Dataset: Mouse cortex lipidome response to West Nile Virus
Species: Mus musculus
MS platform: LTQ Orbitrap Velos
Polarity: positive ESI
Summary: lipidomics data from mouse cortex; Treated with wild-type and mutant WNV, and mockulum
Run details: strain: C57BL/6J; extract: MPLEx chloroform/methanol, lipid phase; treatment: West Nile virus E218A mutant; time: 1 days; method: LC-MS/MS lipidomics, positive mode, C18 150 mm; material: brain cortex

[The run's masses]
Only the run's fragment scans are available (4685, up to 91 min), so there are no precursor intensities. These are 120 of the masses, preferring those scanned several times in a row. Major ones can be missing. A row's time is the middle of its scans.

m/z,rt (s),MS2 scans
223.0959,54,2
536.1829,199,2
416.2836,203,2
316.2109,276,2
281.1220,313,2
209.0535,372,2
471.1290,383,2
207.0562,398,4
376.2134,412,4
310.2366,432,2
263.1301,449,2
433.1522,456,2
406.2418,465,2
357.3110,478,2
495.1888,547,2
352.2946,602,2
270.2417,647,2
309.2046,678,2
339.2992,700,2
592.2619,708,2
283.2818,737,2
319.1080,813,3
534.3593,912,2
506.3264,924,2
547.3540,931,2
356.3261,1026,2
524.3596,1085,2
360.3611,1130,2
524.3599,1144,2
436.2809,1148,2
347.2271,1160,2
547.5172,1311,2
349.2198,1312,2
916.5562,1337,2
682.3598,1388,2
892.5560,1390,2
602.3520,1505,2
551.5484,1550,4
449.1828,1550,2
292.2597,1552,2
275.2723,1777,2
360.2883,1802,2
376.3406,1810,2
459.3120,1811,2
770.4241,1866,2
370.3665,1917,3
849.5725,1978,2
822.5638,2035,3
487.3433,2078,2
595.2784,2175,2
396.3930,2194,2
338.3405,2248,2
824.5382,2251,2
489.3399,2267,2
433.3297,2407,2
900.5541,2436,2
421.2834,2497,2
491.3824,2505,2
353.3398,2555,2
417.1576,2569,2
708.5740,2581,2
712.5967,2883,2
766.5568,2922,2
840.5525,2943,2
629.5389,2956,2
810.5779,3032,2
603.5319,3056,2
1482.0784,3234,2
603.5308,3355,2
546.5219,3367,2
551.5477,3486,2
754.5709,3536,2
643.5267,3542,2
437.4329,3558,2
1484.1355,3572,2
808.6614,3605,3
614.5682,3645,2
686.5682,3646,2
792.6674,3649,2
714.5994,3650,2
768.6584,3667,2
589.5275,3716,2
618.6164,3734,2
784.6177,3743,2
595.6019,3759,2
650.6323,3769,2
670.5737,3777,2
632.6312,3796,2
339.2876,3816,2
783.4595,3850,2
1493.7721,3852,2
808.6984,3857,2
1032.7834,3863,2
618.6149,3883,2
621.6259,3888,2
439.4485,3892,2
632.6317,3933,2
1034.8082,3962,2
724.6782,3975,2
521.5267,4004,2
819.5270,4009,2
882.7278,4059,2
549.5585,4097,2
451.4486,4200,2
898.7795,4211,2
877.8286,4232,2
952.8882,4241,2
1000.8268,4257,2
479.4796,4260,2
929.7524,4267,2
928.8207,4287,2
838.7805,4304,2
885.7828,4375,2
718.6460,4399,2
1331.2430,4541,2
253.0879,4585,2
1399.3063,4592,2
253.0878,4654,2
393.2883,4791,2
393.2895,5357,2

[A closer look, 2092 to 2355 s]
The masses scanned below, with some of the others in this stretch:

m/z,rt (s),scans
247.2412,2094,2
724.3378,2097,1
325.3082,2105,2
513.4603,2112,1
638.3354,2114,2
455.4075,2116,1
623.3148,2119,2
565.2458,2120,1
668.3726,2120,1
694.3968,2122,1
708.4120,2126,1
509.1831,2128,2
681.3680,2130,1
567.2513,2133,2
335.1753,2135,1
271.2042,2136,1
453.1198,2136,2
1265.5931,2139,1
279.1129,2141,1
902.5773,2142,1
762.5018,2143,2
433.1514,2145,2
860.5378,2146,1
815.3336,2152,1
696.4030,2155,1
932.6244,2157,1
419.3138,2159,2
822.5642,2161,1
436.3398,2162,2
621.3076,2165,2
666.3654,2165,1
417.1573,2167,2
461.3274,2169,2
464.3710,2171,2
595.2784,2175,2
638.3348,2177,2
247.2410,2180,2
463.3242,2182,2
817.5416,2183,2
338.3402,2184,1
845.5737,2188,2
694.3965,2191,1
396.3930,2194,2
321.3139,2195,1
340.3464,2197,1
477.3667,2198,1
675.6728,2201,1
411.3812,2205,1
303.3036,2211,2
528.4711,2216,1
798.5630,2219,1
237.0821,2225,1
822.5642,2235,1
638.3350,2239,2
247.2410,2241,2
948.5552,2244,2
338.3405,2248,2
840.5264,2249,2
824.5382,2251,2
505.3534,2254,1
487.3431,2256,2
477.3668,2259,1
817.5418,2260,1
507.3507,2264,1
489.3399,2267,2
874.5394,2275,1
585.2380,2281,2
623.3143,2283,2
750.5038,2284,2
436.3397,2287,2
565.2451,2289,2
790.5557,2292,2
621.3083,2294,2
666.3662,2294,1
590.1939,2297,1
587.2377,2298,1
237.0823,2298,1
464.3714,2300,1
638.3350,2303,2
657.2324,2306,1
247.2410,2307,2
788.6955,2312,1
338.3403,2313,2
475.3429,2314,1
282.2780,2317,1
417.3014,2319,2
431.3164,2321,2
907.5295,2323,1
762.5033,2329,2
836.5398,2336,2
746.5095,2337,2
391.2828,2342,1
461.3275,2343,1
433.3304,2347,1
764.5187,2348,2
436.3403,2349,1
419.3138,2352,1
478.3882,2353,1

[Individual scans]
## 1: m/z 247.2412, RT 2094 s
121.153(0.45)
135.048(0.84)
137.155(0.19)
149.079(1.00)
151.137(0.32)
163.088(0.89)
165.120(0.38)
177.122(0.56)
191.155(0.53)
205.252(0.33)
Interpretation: Ion formula C18H31+; adduct and structure open. A better scan would help confirm this. Some main peaks are unassigned, so the spectrum may be mixed.

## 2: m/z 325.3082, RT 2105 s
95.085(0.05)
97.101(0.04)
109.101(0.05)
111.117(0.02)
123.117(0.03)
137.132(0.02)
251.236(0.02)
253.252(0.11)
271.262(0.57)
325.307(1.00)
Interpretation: Formula candidates: C21H41O2+ 0.89. The first would be C21H40O2 as [M+H]+. Assuming C21H41O2+: peaks explained: 271.262 C17H35O2+, 253.252 C17H33O+, 123.117 C9H15+, 109.101 C8H13+, 97.101 C7H13+, 95.085 C7H11+.

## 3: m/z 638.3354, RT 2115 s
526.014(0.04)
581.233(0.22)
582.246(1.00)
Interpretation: Best ion formula, uncertain: C33H54NO7P2+. This ion alone may not settle the call. Some main peaks are unassigned, so the spectrum may be mixed.

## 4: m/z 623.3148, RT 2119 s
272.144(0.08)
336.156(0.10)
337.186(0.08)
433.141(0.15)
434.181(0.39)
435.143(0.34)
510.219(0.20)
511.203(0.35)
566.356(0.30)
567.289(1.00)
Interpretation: Best ion formula, uncertain: C33H51O7P2+. What was isolated is the M+2 isotope of that ion.

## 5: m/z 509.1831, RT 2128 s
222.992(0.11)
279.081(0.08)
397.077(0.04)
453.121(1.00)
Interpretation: Precursor loses C4H8 to 453.121. Formula candidates: C26H29N4O5S+ 0.12.

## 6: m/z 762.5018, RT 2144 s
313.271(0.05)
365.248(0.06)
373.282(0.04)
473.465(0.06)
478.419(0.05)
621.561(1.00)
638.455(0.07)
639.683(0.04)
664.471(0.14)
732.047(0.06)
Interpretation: Ion formula C43H73NO8P+; adduct and structure open. A better scan would help confirm this. Some main peaks are unassigned, so the spectrum may be mixed.

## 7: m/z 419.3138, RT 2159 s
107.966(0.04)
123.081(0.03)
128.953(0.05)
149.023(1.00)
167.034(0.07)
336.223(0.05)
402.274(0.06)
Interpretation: Likely formula C26H42O4 ([M+H]+, ion C26H43O4+). Likely class: Benzene and substituted derivatives.
Ranked candidates for C26H42O4 [M+H]+:
Diisononyl phthalate, CC(C)CCCCCCOC(=O)c1ccccc1C(=O)OCCCCCCC(C)C: 0.13
Dinonyl phthalate, CCCCCCCCCOC(=O)c1ccccc1C(=O)OCCCCCCCCC: 0.07
Octyl decyl phthalate, CCCCCCCCCCOC(=O)c1ccccc1C(=O)OCCCCCCCC: 0.07
bis(2-ethylheptyl) benzene-1,2-dicarboxylate, CCCCCC(CC)COC(=O)c1ccccc1C(=O)OCC(CC)CCCCC: 0.03
none of these: 0.70
Peaks:
149.023 C8H5O3+
167.034 C8H7O4+

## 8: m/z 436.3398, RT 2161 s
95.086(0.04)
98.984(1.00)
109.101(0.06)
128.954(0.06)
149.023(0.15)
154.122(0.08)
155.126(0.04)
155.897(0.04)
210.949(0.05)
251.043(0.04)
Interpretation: Best ion formula, uncertain: C26H46NO4+. A better scan would help confirm this. Some main peaks are unassigned, so the spectrum may be mixed.

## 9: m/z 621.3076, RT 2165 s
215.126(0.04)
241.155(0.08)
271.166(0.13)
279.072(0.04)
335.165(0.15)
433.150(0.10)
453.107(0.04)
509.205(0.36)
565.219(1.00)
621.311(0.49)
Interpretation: Ion formula C33H51O7P2+; adduct and structure open. A better scan would help confirm this. Some main peaks are unassigned, so the spectrum may be mixed.

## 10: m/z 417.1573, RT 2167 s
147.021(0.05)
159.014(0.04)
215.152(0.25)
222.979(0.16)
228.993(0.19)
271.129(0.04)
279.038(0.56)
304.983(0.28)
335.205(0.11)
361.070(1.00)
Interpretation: Best ion formula, uncertain: C19H31O6P2+. A better scan would help confirm this. Some main peaks are unassigned, so the spectrum may be mixed.

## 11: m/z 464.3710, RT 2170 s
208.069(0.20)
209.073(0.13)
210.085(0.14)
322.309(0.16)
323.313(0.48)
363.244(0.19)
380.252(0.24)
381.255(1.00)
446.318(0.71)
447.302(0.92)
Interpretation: Ion formula C28H50NO4+; adduct and structure open. A better scan would help confirm this. Some main peaks are unassigned, so the spectrum may be mixed.

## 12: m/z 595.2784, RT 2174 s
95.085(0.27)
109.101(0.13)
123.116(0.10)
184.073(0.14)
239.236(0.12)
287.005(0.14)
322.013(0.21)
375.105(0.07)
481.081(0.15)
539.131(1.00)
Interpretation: By mass alone: 123.116 C9H15+, 109.101 C8H13+, 95.085 C7H11+.

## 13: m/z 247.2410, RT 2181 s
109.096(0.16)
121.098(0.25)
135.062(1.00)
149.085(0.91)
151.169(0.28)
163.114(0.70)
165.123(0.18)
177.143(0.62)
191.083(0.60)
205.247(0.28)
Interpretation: Ion formula C18H31+; adduct and structure open. A better scan would help confirm this. Some main peaks are unassigned, so the spectrum may be mixed.

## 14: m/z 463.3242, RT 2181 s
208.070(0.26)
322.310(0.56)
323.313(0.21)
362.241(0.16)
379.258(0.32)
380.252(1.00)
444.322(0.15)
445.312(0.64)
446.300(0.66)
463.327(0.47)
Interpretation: Precursor loses NH3 to 446.300. Formula candidates: C23H44N4NaO4+ 0.31.

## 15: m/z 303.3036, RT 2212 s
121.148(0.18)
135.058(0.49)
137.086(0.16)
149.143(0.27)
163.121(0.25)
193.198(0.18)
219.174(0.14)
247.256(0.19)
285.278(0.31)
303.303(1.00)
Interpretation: Ion formula C22H39+; adduct and structure open. A better scan would help confirm this. Some main peaks are unassigned, so the spectrum may be mixed.

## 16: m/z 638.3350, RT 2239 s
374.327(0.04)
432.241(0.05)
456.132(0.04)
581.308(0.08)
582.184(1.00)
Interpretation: Best ion formula, uncertain: C33H54NO7P2+. This ion alone may not settle the call. Some main peaks are unassigned, so the spectrum may be mixed.

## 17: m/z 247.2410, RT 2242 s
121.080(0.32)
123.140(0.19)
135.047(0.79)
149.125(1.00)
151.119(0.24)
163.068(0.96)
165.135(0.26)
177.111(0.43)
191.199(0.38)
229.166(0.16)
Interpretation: Ion formula C18H31+; adduct and structure open. A better scan would help confirm this. Some main peaks are unassigned, so the spectrum may be mixed.

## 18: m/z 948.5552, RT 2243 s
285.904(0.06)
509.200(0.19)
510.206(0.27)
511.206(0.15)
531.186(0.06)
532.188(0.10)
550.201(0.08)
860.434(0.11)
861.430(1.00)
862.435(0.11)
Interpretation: Best ion formula, uncertain: C51H83NO13P+. This ion alone may not settle the call. Some main peaks are unassigned, so the spectrum may be mixed.

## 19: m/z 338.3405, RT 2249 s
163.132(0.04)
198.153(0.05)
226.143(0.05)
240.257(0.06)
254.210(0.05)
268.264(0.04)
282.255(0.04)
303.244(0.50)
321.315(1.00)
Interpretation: Ion formula C22H44NO+; adduct and structure open.
Peaks:
321.315 C22H41O+ loss of NH3

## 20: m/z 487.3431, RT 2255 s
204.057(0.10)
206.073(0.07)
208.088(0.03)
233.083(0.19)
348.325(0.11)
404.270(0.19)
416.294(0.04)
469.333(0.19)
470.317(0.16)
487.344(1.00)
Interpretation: Precursor loses NH3 to 470.317, H2O to 469.333. Formula candidates: C30H48ClN2O+ 0.51. The first would be C30H47ClN2O as [M+H]+. Assuming C30H48ClN2O+: fragment formulas: 470.317 C30H45ClNO+, 469.333 C30H46ClN2+, 404.270 C25H39ClNO+, 348.325 C23H42NO+, 233.083 C13H14ClN2+, 208.088 C12H15ClN+, 206.073 C12H13ClN+, 204.057 C12H11ClN+.

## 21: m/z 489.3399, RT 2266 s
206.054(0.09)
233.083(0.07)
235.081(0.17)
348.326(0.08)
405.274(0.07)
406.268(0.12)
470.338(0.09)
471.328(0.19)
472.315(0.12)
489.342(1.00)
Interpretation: Precursor loses NH3 to 472.315. Formula candidates: C25H46N4NaO4+ 0.09.

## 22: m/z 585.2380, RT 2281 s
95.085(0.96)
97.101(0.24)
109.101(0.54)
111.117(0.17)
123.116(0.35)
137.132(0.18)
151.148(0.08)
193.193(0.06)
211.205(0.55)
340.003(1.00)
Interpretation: By mass alone: 151.148 C11H19+, 137.132 C10H17+, 123.116 C9H15+, 111.117 C8H15+, 109.101 C8H13+, 97.101 C7H13+, 95.085 C7H11+. Formula candidates: C26H41N4O7S2+ 0.15.

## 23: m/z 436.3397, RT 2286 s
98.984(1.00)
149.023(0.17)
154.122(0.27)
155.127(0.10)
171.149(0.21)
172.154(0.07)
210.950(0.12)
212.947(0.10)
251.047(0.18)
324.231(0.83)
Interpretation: Best ion formula, uncertain: C26H46NO4+. A better scan would help confirm this.

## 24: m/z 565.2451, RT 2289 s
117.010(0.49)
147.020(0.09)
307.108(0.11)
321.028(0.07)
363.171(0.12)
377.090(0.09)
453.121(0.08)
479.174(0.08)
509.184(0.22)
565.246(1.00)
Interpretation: Precursor loses C4H8 to 509.184. Formula candidates: C29H43O7P2+ 0.18.

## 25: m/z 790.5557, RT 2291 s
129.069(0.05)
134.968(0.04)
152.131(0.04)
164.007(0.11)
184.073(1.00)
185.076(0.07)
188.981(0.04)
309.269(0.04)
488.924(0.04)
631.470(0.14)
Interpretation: Likely the lipid PC 34:2;O2 (C42H80NO10P, [M+H]+).
Peaks:
129.069 C10H9+
184.073 C5H15NO4P+
631.470 C35H68O7P+

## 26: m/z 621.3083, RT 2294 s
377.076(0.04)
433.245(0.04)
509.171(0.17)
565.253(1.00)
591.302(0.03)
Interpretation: Ion formula C33H51O7P2+; adduct and structure open. A better scan would help confirm this.

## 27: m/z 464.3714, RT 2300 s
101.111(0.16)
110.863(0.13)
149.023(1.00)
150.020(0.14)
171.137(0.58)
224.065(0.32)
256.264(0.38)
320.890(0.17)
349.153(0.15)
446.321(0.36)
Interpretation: Ion formula C28H50NO4+; adduct and structure open.
Peaks:
149.023 C8H5O3+
171.137 C10H19O2+
256.264 C16H34NO+

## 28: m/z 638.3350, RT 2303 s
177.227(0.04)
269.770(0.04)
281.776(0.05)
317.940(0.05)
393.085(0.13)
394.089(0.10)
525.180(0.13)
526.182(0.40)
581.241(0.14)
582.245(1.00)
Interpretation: Best ion formula, uncertain: C33H54NO7P2+. This ion alone may not settle the call. Some main peaks are unassigned, so the spectrum may be mixed.

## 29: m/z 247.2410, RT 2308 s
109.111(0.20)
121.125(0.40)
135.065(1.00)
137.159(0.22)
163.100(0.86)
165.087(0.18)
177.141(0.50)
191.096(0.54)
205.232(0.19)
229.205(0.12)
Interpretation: Ion formula C18H31+; adduct and structure open. A better scan would help confirm this. Some main peaks are unassigned, so the spectrum may be mixed.

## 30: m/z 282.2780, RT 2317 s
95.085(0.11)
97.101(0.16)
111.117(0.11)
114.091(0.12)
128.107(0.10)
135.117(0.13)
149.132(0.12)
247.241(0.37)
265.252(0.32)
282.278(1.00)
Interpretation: A weak lead: FA 18:1 amide, C18H35NO, [M+H]+.
Peaks:
95.085 C7H11+
97.101 C7H13+
111.117 C8H15+
114.091 C6H12NO+
128.107 C7H14NO+
135.117 C10H15+
149.132 C11H17+
247.241 C18H31+ loss of H2O + NH3
265.252 C18H33O+ loss of NH3
282.278 C18H36NO+ (precursor)

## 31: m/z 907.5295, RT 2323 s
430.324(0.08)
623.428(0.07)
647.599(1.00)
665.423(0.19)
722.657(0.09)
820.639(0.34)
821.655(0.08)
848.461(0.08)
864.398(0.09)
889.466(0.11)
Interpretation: Best ion formula, uncertain: C49H80O13P+. A better scan would help confirm this. Some main peaks are unassigned, so the spectrum may be mixed.

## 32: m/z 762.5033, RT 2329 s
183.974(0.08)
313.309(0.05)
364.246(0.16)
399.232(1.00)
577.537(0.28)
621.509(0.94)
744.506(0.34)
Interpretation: Ion formula C43H73NO8P+; adduct and structure open. A better scan would help confirm this.

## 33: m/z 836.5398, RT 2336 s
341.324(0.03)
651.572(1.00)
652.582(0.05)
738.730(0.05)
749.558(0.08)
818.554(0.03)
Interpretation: Best ion formula, uncertain: C46H79NO10P+.
Peaks:
651.572 C44H75O3+

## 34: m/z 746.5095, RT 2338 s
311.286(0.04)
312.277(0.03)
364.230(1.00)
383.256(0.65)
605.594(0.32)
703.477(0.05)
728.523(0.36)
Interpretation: A weak lead: PE 38:6, C43H74NO8P, [M+H-H2O]+. A better scan would help confirm this.

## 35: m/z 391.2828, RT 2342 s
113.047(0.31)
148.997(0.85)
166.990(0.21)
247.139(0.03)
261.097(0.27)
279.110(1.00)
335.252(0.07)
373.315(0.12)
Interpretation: Best ion formula, uncertain: C24H39O4+. A better scan would help confirm this. Some main peaks are unassigned, so the spectrum may be mixed.

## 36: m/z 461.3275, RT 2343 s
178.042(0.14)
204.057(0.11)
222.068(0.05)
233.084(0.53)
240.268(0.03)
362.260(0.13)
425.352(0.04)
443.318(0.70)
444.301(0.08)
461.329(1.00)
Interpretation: Precursor loses NH3 to 444.301, H2O to 443.318. Formula candidates: C28H46ClN2O+ 0.52; C27H46N2O2P+ 0.28. The first would be C28H45ClN2O as [M+H]+. Assuming C28H46ClN2O+: fragments: 444.301 C28H43ClNO+, 443.318 C28H44ClN2+, 425.352 C28H45N2O+, 362.260 C23H37ClN+, 240.268 C16H34N+, 233.084 C13H14ClN2+, 222.068 C12H13ClNO+, 204.057 C12H11ClN+, 178.042 C10H9ClN+.

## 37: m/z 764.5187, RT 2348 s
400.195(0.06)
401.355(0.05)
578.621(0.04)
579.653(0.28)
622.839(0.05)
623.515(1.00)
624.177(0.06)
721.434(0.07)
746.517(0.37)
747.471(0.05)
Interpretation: Ion formula C43H75NO8P+; adduct and structure open. Likely class: Glycerophospholipids. A better scan would help confirm this.
Peaks:
623.515 C38H72O4P+

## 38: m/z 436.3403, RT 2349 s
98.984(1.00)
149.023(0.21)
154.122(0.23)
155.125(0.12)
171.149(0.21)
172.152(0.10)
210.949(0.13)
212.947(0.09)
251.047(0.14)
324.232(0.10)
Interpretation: Best ion formula, uncertain: C26H46NO4+. A better scan would help confirm this. Some main peaks are unassigned, so the spectrum may be mixed.

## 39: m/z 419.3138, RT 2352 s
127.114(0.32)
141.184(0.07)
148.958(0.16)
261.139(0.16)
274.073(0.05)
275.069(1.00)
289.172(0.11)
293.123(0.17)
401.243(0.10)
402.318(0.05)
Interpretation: Ion formula C26H43O4+; adduct and structure open. A better scan would help confirm this. Some main peaks are unassigned, so the spectrum may be mixed.

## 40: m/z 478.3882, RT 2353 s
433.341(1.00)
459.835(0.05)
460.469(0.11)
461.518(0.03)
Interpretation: Best ion formula, uncertain: C29H52NO4+. A better scan would help confirm this. Some main peaks are unassigned, so the spectrum may be mixed.

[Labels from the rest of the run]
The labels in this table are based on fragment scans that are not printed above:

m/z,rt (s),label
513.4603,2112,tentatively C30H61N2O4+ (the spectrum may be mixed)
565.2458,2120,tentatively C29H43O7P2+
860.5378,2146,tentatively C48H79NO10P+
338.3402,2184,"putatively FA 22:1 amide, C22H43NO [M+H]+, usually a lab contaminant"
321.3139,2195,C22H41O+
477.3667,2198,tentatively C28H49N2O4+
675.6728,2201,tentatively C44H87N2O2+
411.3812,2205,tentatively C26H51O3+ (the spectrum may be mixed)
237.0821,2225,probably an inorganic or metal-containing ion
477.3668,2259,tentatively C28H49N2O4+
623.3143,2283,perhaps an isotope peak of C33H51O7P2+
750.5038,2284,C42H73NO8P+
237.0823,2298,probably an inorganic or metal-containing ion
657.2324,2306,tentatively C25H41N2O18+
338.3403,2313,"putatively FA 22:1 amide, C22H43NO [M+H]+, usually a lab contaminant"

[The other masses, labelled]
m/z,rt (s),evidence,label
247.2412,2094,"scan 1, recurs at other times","probably C18H31+ (the spectrum may be mixed) (perhaps background, or a peak's tail)"
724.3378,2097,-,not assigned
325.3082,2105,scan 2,not assigned
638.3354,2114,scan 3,tentatively C33H54NO7P2+ (the spectrum may be mixed)
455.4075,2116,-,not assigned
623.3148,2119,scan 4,perhaps an isotope peak of C33H51O7P2+
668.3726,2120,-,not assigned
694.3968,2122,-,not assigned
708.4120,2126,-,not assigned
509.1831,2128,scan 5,not assigned
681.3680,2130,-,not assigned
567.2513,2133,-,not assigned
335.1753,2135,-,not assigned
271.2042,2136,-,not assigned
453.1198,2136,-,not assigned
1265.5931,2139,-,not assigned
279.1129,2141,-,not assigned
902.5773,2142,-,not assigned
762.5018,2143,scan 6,probably C43H73NO8P+ (the spectrum may be mixed)
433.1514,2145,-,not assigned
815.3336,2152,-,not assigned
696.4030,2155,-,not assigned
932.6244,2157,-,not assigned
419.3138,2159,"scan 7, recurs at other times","probably C26H42O4 [M+H]+ (perhaps background, or a peak's tail)"
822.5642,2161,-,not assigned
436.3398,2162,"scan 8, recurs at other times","tentatively C26H46NO4+ (the spectrum may be mixed) (perhaps background, or a peak's tail)"
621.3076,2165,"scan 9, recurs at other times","probably C33H51O7P2+ (the spectrum may be mixed) (perhaps background, or a peak's tail)"
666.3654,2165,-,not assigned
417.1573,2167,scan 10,tentatively C19H31O6P2+ (the spectrum may be mixed)
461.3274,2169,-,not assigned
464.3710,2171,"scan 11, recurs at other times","probably C28H50NO4+ (the spectrum may be mixed) (perhaps background, or a peak's tail)"
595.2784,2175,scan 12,not assigned
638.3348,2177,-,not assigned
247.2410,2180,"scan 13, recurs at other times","probably C18H31+ (the spectrum may be mixed) (perhaps background, or a peak's tail)"
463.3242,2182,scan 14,not assigned
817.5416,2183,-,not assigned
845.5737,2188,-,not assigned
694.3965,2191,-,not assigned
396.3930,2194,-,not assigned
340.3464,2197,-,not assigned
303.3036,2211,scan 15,probably C22H39+ (the spectrum may be mixed)
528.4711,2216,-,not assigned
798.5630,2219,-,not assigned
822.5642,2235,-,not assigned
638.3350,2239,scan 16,tentatively C33H54NO7P2+ (the spectrum may be mixed)
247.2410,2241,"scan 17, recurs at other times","probably C18H31+ (the spectrum may be mixed) (perhaps background, or a peak's tail)"
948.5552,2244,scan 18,tentatively C51H83NO13P+ (the spectrum may be mixed)
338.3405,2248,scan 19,C22H44NO+
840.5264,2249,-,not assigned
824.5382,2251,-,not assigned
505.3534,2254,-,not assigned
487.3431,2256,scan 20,not assigned
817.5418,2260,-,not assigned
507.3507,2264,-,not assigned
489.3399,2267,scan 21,not assigned
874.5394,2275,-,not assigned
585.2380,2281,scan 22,not assigned
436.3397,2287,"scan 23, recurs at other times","tentatively C26H46NO4+ (perhaps background, or a peak's tail)"
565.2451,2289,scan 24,not assigned
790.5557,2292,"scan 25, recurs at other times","likely PC 34:2;O2, C42H80NO10P [M+H]+ (perhaps background, or a peak's tail)"
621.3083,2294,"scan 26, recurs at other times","probably C33H51O7P2+ (perhaps background, or a peak's tail)"
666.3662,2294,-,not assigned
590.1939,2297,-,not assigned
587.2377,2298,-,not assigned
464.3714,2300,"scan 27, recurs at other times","C28H50NO4+ (perhaps background, or a peak's tail)"
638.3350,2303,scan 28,tentatively C33H54NO7P2+ (the spectrum may be mixed)
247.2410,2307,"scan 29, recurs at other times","probably C18H31+ (the spectrum may be mixed) (perhaps background, or a peak's tail)"
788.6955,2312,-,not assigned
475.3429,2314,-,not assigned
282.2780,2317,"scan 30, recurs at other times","tentatively FA 18:1 amide, C18H35NO [M+H]+, usually a lab contaminant (perhaps background, or a peak's tail)"
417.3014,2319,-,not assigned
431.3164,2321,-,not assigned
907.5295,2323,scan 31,tentatively C49H80O13P+ (the spectrum may be mixed)
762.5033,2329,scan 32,probably C43H73NO8P+
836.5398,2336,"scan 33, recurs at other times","tentatively C46H79NO10P+ (perhaps background, or a peak's tail)"
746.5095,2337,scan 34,"tentatively PE 38:6, C43H74NO8P [M+H-H2O]+"
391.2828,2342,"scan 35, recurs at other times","tentatively C24H39O4+ (the spectrum may be mixed) (perhaps background, or a peak's tail)"
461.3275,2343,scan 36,not assigned
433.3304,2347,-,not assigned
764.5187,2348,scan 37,probably C43H75NO8P+
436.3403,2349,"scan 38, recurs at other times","tentatively C26H46NO4+ (the spectrum may be mixed) (perhaps background, or a peak's tail)"
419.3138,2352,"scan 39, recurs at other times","probably C26H43O4+ (the spectrum may be mixed) (perhaps background, or a peak's tail)"
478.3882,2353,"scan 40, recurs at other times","tentatively C29H52NO4+ (the spectrum may be mixed) (perhaps background, or a peak's tail)"